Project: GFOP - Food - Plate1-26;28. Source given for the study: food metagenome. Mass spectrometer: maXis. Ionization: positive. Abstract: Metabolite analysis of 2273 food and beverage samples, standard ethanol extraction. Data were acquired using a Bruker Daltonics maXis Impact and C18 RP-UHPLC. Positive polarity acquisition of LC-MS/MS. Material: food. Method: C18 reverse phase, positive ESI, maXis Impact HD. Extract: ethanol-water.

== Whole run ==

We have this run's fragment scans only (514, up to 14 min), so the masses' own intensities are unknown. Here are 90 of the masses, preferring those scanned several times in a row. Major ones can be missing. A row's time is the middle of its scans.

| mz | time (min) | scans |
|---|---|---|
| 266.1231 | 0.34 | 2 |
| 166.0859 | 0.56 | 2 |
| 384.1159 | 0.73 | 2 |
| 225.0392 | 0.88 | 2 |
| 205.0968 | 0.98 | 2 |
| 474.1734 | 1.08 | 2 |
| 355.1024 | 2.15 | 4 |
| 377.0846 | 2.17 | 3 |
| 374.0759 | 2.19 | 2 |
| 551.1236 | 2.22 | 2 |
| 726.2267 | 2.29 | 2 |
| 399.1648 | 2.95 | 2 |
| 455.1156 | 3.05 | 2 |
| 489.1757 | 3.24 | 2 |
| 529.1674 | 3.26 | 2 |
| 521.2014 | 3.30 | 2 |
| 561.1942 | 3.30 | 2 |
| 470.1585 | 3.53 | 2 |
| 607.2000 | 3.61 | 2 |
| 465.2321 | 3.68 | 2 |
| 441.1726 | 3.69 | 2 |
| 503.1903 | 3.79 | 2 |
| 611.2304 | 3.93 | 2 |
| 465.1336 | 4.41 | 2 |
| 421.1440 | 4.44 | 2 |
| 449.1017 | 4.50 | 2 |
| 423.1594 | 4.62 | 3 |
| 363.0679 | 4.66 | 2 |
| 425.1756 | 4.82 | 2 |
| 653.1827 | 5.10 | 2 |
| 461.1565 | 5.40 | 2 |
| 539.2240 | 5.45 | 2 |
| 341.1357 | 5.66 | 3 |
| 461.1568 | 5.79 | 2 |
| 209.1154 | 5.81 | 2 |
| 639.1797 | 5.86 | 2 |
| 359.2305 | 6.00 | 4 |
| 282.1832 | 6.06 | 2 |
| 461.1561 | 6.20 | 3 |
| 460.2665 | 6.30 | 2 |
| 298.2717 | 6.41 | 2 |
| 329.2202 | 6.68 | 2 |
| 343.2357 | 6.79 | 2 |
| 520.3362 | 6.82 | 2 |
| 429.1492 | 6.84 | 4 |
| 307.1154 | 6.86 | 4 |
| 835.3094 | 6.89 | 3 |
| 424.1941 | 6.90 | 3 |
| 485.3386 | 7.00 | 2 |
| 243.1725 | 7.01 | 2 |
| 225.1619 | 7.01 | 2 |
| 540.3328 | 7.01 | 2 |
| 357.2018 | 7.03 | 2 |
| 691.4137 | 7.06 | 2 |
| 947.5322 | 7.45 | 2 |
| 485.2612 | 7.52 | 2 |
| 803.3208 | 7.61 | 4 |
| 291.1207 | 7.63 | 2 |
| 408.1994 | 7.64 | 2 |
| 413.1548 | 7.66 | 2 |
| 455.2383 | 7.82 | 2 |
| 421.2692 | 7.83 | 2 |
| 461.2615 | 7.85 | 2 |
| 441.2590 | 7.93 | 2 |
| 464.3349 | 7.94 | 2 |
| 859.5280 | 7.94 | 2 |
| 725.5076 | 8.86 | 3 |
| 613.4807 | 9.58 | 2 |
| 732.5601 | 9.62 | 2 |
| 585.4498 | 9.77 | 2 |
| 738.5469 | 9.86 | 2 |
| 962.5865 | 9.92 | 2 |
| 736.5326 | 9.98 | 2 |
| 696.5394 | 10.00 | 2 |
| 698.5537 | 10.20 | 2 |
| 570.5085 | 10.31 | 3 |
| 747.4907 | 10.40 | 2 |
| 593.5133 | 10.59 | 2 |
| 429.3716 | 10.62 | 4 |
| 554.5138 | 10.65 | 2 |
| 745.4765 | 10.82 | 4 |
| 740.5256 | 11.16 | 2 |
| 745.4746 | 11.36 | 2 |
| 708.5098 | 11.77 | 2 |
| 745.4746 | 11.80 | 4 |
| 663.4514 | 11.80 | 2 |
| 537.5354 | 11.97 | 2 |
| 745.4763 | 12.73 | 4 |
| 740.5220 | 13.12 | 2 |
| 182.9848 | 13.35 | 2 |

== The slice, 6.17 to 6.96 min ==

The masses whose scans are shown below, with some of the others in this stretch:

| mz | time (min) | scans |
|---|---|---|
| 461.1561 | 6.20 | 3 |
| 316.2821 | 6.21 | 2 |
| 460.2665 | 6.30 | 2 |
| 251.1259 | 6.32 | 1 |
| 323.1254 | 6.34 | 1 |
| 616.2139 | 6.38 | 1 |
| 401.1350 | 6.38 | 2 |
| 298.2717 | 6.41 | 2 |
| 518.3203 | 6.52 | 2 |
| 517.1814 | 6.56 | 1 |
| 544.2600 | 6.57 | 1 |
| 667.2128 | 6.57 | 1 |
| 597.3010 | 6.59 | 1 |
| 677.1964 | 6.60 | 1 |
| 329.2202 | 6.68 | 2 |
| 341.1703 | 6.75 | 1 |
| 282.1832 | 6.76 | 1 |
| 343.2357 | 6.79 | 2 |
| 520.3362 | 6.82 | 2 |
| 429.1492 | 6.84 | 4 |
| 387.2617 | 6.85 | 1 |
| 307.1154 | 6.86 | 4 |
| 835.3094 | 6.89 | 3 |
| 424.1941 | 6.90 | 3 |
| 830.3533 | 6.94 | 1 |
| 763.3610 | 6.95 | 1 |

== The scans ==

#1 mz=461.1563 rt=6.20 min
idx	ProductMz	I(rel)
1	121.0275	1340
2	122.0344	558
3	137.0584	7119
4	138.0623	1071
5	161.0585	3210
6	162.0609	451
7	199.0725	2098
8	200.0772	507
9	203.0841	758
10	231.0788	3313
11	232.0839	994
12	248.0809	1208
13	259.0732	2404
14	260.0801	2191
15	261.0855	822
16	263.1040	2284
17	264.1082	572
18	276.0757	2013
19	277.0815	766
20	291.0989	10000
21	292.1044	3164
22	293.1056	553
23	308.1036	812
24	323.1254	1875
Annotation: Likely formula C27H24O7 ([M+H]+, ion C27H25O7+). Confidence 0.76.
Assigned peaks: 121.0275 = C7H5O2+ | 137.0584 = C8H9O2+ | 161.0585 = C10H9O2+ | 203.0841 = C16H11+ | 231.0788 = C17H11O+ | 248.0809 = C17H12O2+• | 259.0732 = C18H11O2+ | 263.1040 = C18H15O2+ | 276.0757 = C18H12O3+• | 291.0989 = C19H15O3+ | 323.1254 = C20H19O4+

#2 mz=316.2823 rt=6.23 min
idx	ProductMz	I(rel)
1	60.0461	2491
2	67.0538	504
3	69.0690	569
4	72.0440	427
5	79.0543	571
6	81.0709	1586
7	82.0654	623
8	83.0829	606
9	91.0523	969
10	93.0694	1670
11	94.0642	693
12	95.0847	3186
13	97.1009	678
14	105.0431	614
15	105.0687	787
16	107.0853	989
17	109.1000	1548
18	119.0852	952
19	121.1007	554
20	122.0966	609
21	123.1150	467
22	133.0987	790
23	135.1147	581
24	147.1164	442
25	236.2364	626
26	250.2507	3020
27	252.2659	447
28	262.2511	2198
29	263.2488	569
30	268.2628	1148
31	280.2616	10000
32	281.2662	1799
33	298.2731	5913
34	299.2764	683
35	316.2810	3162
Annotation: Likely formula C18H37NO3 ([M+H]+, ion C18H38NO3+). Confidence 0.72.
Assigned peaks: 67.0538 = C5H7+ | 69.0690 = C5H9+ | 72.0440 = C3H6NO+ | 79.0543 = C6H7+ | 82.0654 = C5H8N+ | 93.0694 = C7H9+ | 94.0642 = C6H8N+ | 95.0847 = C7H11+ | 97.1009 = C7H13+ | 105.0687 = C8H9+ | 107.0853 = C8H11+ | 109.1000 = C8H13+ | 119.0852 = C9H11+ | 121.1007 = C9H13+ | 122.0966 = C8H12N+ | 147.1164 = C11H15+ | 236.2364 = C16H30N+ | 250.2507 = C17H32N+ | 252.2659 = C17H34N+ | 262.2511 = C18H32N+ | 268.2628 = C17H34NO+ | 280.2616 = C18H34NO+ | 298.2731 = C18H36NO2+ | 316.2810 = C18H38NO3+ (precursor)

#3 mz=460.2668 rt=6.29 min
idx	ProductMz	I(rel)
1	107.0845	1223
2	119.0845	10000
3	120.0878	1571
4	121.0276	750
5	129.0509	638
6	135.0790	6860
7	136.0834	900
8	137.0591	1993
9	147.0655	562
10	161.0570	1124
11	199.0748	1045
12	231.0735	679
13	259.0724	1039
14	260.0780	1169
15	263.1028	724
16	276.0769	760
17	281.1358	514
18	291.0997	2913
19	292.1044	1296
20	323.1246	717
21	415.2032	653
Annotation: Best ion formula, uncertain: C26H38NO6+. A better scan would help confirm this. Confidence 0.70.
Assigned peaks: 107.0845 = C8H11+ | 119.0845 = C9H11+ | 121.0276 = C7H5O2+ | 135.0790 = C9H11O+ | 137.0591 = C8H9O2+ | 147.0655 = C6H11O4+ | 199.0748 = C13H11O2+ | 281.1358 = C15H21O5+

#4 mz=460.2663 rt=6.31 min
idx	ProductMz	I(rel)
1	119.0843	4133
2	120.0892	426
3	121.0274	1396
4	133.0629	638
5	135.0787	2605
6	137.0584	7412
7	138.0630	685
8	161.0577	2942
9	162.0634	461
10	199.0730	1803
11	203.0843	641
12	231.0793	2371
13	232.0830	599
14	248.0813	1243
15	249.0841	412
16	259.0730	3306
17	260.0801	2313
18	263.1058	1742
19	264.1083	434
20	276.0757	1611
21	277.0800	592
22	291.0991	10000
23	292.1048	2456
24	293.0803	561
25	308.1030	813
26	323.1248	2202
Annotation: Best ion formula, uncertain: C26H38NO6+. A better scan would help confirm this. Some main peaks are unassigned, so the spectrum may be mixed.

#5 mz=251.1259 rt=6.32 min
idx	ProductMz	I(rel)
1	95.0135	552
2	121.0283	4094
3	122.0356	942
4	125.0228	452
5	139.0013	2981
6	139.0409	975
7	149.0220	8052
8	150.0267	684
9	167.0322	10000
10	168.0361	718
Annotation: Likely formula C14H18O4 ([M+H]+, ion C14H19O4+). Confidence 0.97.
Assigned peaks: 95.0135 = C5H3O2+ | 121.0283 = C7H5O2+ | 125.0228 = C6H5O3+ | 149.0220 = C8H5O3+ | 167.0322 = C8H7O4+

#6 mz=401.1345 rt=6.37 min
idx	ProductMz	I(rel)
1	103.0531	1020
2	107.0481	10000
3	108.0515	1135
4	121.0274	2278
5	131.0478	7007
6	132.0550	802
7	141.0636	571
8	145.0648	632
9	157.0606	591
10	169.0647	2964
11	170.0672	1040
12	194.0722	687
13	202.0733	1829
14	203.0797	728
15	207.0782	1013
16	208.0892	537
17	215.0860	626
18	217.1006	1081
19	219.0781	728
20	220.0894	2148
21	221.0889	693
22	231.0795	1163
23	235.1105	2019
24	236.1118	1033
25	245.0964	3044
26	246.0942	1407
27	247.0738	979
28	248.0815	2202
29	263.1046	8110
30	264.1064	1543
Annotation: Best ion formula, uncertain: C25H21O5+. Confidence 0.69.
Assigned peaks: 103.0531 = C8H7+ | 107.0481 = C7H7O+ | 121.0274 = C7H5O2+ | 131.0478 = C9H7O+ | 145.0648 = C10H9O+ | 169.0647 = C12H9O+ | 207.0782 = C15H11O+ | 215.0860 = C17H11+ | 217.1006 = C17H13+ | 219.0781 = C16H11O+ | 231.0795 = C17H11O+ | 235.1105 = C17H15O+ | 245.0964 = C18H13O+ | 247.0738 = C17H11O2+ | 248.0815 = C17H12O2+• | 263.1046 = C18H15O2+

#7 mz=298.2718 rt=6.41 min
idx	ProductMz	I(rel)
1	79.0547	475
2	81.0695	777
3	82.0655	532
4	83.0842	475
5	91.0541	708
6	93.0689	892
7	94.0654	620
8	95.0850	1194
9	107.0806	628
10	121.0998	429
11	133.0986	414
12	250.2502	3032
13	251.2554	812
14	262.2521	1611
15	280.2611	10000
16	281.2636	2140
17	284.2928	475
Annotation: A weak lead: SPB 18:2;O2, C18H35NO2, [M+H]+. Confidence 0.61.
Assigned peaks: 79.0547 = C6H7+ | 81.0695 = C6H9+ | 82.0655 = C5H8N+ | 83.0842 = C6H11+ | 91.0541 = C7H7+ | 93.0689 = C7H9+ | 94.0654 = C6H8N+ | 95.0850 = C7H11+ | 121.0998 = C9H13+ | 250.2502 = C17H32N+ | 262.2521 = C18H32N+ | 280.2611 = C18H34NO+

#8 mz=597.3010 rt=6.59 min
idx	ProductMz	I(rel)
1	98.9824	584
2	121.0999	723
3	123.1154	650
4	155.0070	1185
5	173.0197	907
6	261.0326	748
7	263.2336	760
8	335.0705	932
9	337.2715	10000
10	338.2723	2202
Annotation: A weak lead: LPI 18:2, C27H49O12P, [M+H]+. Confidence 0.66.
Assigned peaks: 121.0999 = C9H13+ | 123.1154 = C9H15+ | 173.0197 = C3H10O6P+ | 335.0705 = C9H20O11P+ | 337.2715 = C21H37O3+

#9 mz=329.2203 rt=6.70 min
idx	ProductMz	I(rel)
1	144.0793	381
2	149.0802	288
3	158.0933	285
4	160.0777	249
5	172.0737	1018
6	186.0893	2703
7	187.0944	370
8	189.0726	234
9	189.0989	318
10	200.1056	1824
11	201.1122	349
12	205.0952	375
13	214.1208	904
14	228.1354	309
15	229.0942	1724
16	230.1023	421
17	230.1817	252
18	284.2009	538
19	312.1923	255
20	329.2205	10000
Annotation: Best ion formula, uncertain: C20H29N2O2+. Confidence 0.89.
Assigned peaks: 144.0793 = C10H10N+ | 172.0737 = C11H10NO+ | 186.0893 = C12H12NO+ | 200.1056 = C13H14NO+ | 205.0952 = C11H13N2O2+ | 214.1208 = C14H16NO+ | 230.1023 = C13H14N2O2+• | 284.2009 = C19H26NO+ | 312.1923 = C20H26NO2+ | 329.2205 = C20H29N2O2+ (precursor)

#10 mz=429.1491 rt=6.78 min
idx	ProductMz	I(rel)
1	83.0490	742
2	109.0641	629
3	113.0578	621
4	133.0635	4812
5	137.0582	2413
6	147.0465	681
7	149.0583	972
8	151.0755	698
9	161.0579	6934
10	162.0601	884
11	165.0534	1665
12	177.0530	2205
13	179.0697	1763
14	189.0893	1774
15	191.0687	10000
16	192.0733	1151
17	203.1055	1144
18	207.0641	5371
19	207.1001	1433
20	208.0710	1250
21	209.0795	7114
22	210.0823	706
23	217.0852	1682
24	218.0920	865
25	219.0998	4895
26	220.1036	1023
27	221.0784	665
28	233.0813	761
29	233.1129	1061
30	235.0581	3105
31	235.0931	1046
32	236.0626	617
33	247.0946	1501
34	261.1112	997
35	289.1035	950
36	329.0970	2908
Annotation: [M+Na]+ of C21H26O8; a weak lead is CC=C(C)C(=O)OC(c1cc(OC)c2c(c1)OCO2)C(C)OC(=O)C1(C)OC1C or something close to it. Confidence 0.51. Likely class: Benzodioxoles.
Candidates for C21H26O8 [M+Na]+, with the chance of each: 19% CC=C(C)C(=O)OC(c1cc(OC)c2c(c1)OCO2)C(C)OC(=O)C1(C)OC1C | 14% COc1cc(C(OC(=O)C=C(C)C)C(C)OC(=O)C2(C)OC2C)cc2c1OCO2 | 67% none of these
Assigned peaks: 83.0490 = C5H7O+ | 109.0641 = C7H9O+ | 113.0578 = C4H10NaO2+ | 133.0635 = C9H9O+ | 137.0582 = C8H9O2+ | 149.0583 = C9H9O2+ | 151.0755 = C9H11O2+ | 165.0534 = C9H9O3+ | 177.0530 = C10H9O3+ | 179.0697 = C10H11O3+ | 191.0687 = C11H11O3+ | 203.1055 = C13H15O2+ | 207.0641 = C11H11O4+ | 207.1001 = C12H15O3+ | 209.0795 = C11H13O4+ | 217.0852 = C13H13O3+ | 233.0813 = C13H13O4+ | 233.1129 = C12H18NaO3+ | 235.0931 = C11H16NaO4+ | 261.1112 = C15H17O4+ | 289.1035 = C14H18NaO5+ | 329.0970 = C16H18NaO6+

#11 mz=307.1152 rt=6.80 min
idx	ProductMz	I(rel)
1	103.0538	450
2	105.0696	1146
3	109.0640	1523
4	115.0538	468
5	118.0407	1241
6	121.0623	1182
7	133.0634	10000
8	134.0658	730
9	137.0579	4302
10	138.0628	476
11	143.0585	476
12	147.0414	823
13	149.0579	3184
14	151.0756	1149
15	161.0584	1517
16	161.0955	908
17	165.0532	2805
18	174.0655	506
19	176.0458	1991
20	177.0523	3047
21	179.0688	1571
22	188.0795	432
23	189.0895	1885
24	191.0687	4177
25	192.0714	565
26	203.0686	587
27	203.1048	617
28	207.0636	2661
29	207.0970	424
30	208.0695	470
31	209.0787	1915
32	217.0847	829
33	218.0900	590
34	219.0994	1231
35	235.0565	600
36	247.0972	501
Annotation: The ion is C16H19O6+. Confidence 0.98.
Assigned peaks: 103.0538 = C8H7+ | 105.0696 = C8H9+ | 109.0640 = C7H9O+ | 115.0538 = C9H7+ | 118.0407 = C8H6O+• | 133.0634 = C9H9O+ | 149.0579 = C9H9O2+ | 151.0756 = C9H11O2+ | 161.0584 = C10H9O2+ | 161.0955 = C11H13O+ | 165.0532 = C9H9O3+ | 176.0458 = C10H8O3+• | 179.0688 = C10H11O3+ | 189.0895 = C12H13O2+ | 191.0687 = C11H11O3+ | 203.0686 = C12H11O3+ | 203.1048 = C13H15O2+ | 207.0636 = C11H11O4+ | 209.0787 = C11H13O4+ | 217.0847 = C13H13O3+ | 219.0994 = C13H15O3+ | 247.0972 = C14H15O4+

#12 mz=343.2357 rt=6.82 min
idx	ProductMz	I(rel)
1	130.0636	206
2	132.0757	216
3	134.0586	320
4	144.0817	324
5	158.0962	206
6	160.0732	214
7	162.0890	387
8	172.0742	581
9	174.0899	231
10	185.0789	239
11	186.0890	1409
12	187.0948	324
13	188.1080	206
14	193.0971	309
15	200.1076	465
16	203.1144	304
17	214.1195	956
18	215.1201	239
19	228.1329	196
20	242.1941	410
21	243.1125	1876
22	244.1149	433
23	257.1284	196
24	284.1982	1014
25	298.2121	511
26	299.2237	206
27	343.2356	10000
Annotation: Neutral losses: CH3NO to 298.2121. Small ions: 158.0962 C11H12N+.

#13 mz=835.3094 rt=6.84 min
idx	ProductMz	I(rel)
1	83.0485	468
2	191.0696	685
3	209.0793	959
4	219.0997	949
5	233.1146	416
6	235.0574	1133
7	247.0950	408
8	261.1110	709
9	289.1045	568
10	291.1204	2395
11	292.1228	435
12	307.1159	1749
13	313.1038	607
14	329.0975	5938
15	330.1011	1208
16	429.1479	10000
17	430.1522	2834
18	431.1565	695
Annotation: Appears at about the same time as scan 10, and together they fit one molecule, C21H26O8, as [M+Na]+ there and [2M+Na]+ here. So this ion is probably C42H52NaO16+.
Assigned peaks: 83.0485 = C5H7O+ | 191.0696 = C11H11O3+ | 209.0793 = C11H13O4+ | 261.1110 = C15H17O4+ | 329.0975 = C16H18NaO6+

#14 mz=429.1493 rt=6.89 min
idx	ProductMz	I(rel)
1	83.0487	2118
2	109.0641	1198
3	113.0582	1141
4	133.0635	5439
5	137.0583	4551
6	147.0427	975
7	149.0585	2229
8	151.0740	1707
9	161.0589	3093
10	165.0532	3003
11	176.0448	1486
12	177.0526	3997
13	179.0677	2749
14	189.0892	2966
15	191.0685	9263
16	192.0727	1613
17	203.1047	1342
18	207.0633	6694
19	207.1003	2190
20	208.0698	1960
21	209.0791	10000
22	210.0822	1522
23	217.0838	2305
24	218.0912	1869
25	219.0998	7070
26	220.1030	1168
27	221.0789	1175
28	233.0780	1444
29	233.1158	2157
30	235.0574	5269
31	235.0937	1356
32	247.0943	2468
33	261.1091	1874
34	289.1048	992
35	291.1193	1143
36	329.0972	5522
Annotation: [M+Na]+ of C21H26O8; a weak lead is CC=C(C)C(=O)OC(c1cc(OC)c2c(c1)OCO2)C(C)OC(=O)C1(C)OC1C or something close to it. Confidence 0.51. Likely class: Benzodioxoles.
Candidates for C21H26O8 [M+Na]+, with the chance of each: 19% CC=C(C)C(=O)OC(c1cc(OC)c2c(c1)OCO2)C(C)OC(=O)C1(C)OC1C | 14% COc1cc(C(OC(=O)C=C(C)C)C(C)OC(=O)C2(C)OC2C)cc2c1OCO2 | 67% none of these
Assigned peaks: 83.0487 = C5H7O+ | 109.0641 = C7H9O+ | 113.0582 = C6H9O2+ | 133.0635 = C9H9O+ | 137.0583 = C8H9O2+ | 147.0427 = C9H7O2+ | 149.0585 = C9H9O2+ | 151.0740 = C9H11O2+ | 161.0589 = C10H9O2+ | 165.0532 = C9H9O3+ | 179.0677 = C8H12NaO3+ | 207.1003 = C12H15O3+ | 233.0780 = C11H14NaO4+ | 233.1158 = C14H17O3+ | 235.0937 = C11H16NaO4+ | 261.1091 = C13H18NaO4+ | 291.1193 = C14H20NaO5+ | 329.0972 = C16H18NaO6+

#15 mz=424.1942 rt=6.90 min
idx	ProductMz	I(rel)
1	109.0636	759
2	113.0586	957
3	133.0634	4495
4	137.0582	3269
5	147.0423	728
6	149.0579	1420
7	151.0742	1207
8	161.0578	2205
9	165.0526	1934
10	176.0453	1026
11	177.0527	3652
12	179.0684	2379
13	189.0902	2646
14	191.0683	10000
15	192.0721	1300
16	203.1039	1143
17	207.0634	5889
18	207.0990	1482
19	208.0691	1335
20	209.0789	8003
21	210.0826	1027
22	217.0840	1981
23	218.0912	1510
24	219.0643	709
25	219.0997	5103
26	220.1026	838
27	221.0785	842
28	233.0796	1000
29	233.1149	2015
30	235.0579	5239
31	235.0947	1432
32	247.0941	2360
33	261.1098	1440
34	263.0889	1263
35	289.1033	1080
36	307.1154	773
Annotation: Elutes with scan 10, and together they fit one molecule, C21H26O8, as [M+Na]+ there and [M+NH4]+ here. The ion is then C21H30NO8+.
Assigned peaks: 109.0636 = C7H9O+ | 113.0586 = C6H9O2+ | 133.0634 = C9H9O+ | 137.0582 = C8H9O2+ | 147.0423 = C9H7O2+ | 149.0579 = C9H9O2+ | 151.0742 = C9H11O2+ | 176.0453 = C10H8O3+• | 177.0527 = C10H9O3+ | 179.0684 = C10H11O3+ | 189.0902 = C12H13O2+ | 191.0683 = C11H11O3+ | 207.0634 = C11H11O4+ | 209.0789 = C11H13O4+ | 217.0840 = C13H13O3+ | 219.0643 = C12H11O4+ | 219.0997 = C13H15O3+ | 221.0785 = C12H13O4+ | 233.0796 = C13H13O4+ | 233.1149 = C14H17O3+ | 235.0579 = C12H11O5+ | 235.0947 = C13H15O4+ | 247.0941 = C14H15O4+ | 261.1098 = C15H17O4+ | 263.0889 = C14H15O5+ | 307.1154 = C16H19O6+

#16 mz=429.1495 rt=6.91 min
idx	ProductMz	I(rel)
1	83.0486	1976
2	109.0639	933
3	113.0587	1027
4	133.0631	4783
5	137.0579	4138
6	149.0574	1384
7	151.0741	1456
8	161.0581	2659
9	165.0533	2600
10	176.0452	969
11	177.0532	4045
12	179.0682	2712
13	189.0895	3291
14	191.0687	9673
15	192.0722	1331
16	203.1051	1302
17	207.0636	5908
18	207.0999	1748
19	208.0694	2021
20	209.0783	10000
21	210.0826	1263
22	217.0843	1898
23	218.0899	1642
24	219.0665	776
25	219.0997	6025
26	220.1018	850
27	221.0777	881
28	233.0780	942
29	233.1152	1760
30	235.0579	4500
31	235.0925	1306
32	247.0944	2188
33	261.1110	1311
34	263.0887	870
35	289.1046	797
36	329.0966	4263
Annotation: [M+Na]+ of C21H26O8; a weak lead is CC=C(C)C(=O)OC(c1cc(OC)c2c(c1)OCO2)C(C)OC(=O)C1(C)OC1C or something close to it. Confidence 0.51. Likely class: Benzodioxoles.
Candidates for C21H26O8 [M+Na]+, with the chance of each: 19% CC=C(C)C(=O)OC(c1cc(OC)c2c(c1)OCO2)C(C)OC(=O)C1(C)OC1C | 14% COc1cc(C(OC(=O)C=C(C)C)C(C)OC(=O)C2(C)OC2C)cc2c1OCO2 | 67% none of these
Assigned peaks: 83.0486 = C5H7O+ | 109.0639 = C7H9O+ | 113.0587 = C6H9O2+ | 133.0631 = C9H9O+ | 137.0579 = C6H10NaO2+ | 149.0574 = C7H10NaO2+ | 151.0741 = C9H11O2+ | 161.0581 = C10H9O2+ | 165.0533 = C9H9O3+ | 177.0532 = C10H9O3+ | 189.0895 = C12H13O2+ | 191.0687 = C11H11O3+ | 203.1051 = C13H15O2+ | 207.0636 = C11H11O4+ | 207.0999 = C12H15O3+ | 209.0783 = C9H14NaO4+ | 218.0899 = C11H15NaO3+• | 221.0777 = C10H14NaO4+ | 233.0780 = C11H14NaO4+ | 235.0925 = C11H16NaO4+ | 261.1110 = C15H17O4+ | 329.0966 = C16H18NaO6+

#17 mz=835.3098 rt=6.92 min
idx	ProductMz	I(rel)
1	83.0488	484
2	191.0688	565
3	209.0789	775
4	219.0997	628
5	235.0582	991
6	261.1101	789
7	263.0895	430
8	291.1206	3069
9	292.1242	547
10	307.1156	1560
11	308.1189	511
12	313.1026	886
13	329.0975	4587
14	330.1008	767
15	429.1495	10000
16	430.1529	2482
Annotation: Elutes with scan 10, and the two masses fit one molecule, C21H26O8, as [M+Na]+ there and [2M+Na]+ here. That would make the ion C42H52NaO16+.
Assigned peaks: 83.0488 = C5H7O+ | 191.0688 = C11H11O3+ | 313.1026 = C16H18NaO5+ | 329.0975 = C16H18NaO6+

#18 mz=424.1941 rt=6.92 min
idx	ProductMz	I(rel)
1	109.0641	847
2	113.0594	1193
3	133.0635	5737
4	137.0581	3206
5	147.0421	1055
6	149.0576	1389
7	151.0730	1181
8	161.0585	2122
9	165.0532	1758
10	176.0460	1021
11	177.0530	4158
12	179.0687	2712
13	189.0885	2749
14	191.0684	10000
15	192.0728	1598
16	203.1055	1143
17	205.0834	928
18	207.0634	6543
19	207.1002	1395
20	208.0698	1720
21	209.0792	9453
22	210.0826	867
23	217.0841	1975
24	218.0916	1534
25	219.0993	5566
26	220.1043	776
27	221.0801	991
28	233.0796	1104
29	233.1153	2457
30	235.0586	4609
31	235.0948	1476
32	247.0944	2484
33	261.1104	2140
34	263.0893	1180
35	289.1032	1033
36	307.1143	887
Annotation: Elutes with scan 10, and together they fit one molecule, C21H26O8, as [M+Na]+ there and [M+NH4]+ here. The ion is then C21H30NO8+.
Assigned peaks: 109.0641 = C7H9O+ | 113.0594 = C6H9O2+ | 133.0635 = C9H9O+ | 137.0581 = C8H9O2+ | 161.0585 = C10H9O2+ | 165.0532 = C9H9O3+ | 176.0460 = C10H8O3+• | 177.0530 = C10H9O3+ | 179.0687 = C10H11O3+ | 191.0684 = C11H11O3+ | 203.1055 = C13H15O2+ | 207.0634 = C11H11O4+ | 207.1002 = C12H15O3+ | 209.0792 = C11H13O4+ | 217.0841 = C13H13O3+ | 218.0916 = C13H14O3+• | 219.0993 = C13H15O3+ | 221.0801 = C12H13O4+ | 233.0796 = C13H13O4+ | 233.1153 = C14H17O3+ | 235.0586 = C12H11O5+ | 235.0948 = C13H15O4+ | 247.0944 = C14H15O4+ | 261.1104 = C15H17O4+ | 263.0893 = C14H15O5+ | 307.1143 = C16H19O6+

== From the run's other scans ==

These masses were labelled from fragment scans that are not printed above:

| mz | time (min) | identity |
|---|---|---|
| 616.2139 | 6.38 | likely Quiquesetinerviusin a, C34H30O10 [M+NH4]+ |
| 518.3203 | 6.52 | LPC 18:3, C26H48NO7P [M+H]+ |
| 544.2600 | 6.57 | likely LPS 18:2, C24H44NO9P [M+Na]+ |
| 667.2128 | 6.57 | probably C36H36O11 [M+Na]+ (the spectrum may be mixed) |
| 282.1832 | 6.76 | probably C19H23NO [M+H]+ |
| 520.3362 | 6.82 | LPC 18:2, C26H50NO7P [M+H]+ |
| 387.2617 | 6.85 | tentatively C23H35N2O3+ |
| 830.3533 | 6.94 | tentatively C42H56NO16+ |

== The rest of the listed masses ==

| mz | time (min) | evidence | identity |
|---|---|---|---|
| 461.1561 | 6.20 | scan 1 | probably C27H24O7 [M+H]+ |
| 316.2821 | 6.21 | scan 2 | probably C18H37NO3 [M+H]+ |
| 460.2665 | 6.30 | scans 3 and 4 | tentatively C26H38NO6+ |
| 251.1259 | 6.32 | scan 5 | probably C14H18O4 [M+H]+ |
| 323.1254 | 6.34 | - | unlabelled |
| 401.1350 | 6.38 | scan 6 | tentatively C25H21O5+ |
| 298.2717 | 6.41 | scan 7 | tentatively SPB 18:2;O2, C18H35NO2 [M+H]+ |
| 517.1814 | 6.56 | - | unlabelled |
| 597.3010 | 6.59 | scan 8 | tentatively LPI 18:2, C27H49O12P [M+H]+ |
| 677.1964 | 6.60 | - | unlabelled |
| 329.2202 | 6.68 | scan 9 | tentatively C20H29N2O2+ |
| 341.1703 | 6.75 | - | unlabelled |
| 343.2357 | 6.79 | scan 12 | unlabelled |
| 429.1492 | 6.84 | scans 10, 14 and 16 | tentatively CC=C(C)C(=O)OC(c1cc(OC)c2c(c1)OCO2)C(C)OC(=O)C1(C)OC1C or an isomer, C21H26O8 [M+Na]+ |
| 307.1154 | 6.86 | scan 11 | C16H19O6+ |
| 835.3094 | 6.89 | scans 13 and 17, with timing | probably [2M+Na]+ of the molecule that gives 429.1492 (C21H26O8) |
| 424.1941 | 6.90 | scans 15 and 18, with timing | probably [M+NH4]+ of the molecule that gives 429.1492 (C21H26O8) |
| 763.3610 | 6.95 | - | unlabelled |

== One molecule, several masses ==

- At 6.84 min, 3 masses probably come from one molecule, tentatively CC=C(C)C(=O)OC(c1cc(OC)c2c(c1)OCO2)C(C)OC(=O)C1(C)OC1C or an isomer (C21H26O8): 429.1492 [M+Na]+, 424.1941 [M+NH4]+ and 835.3094 [2M+Na]+.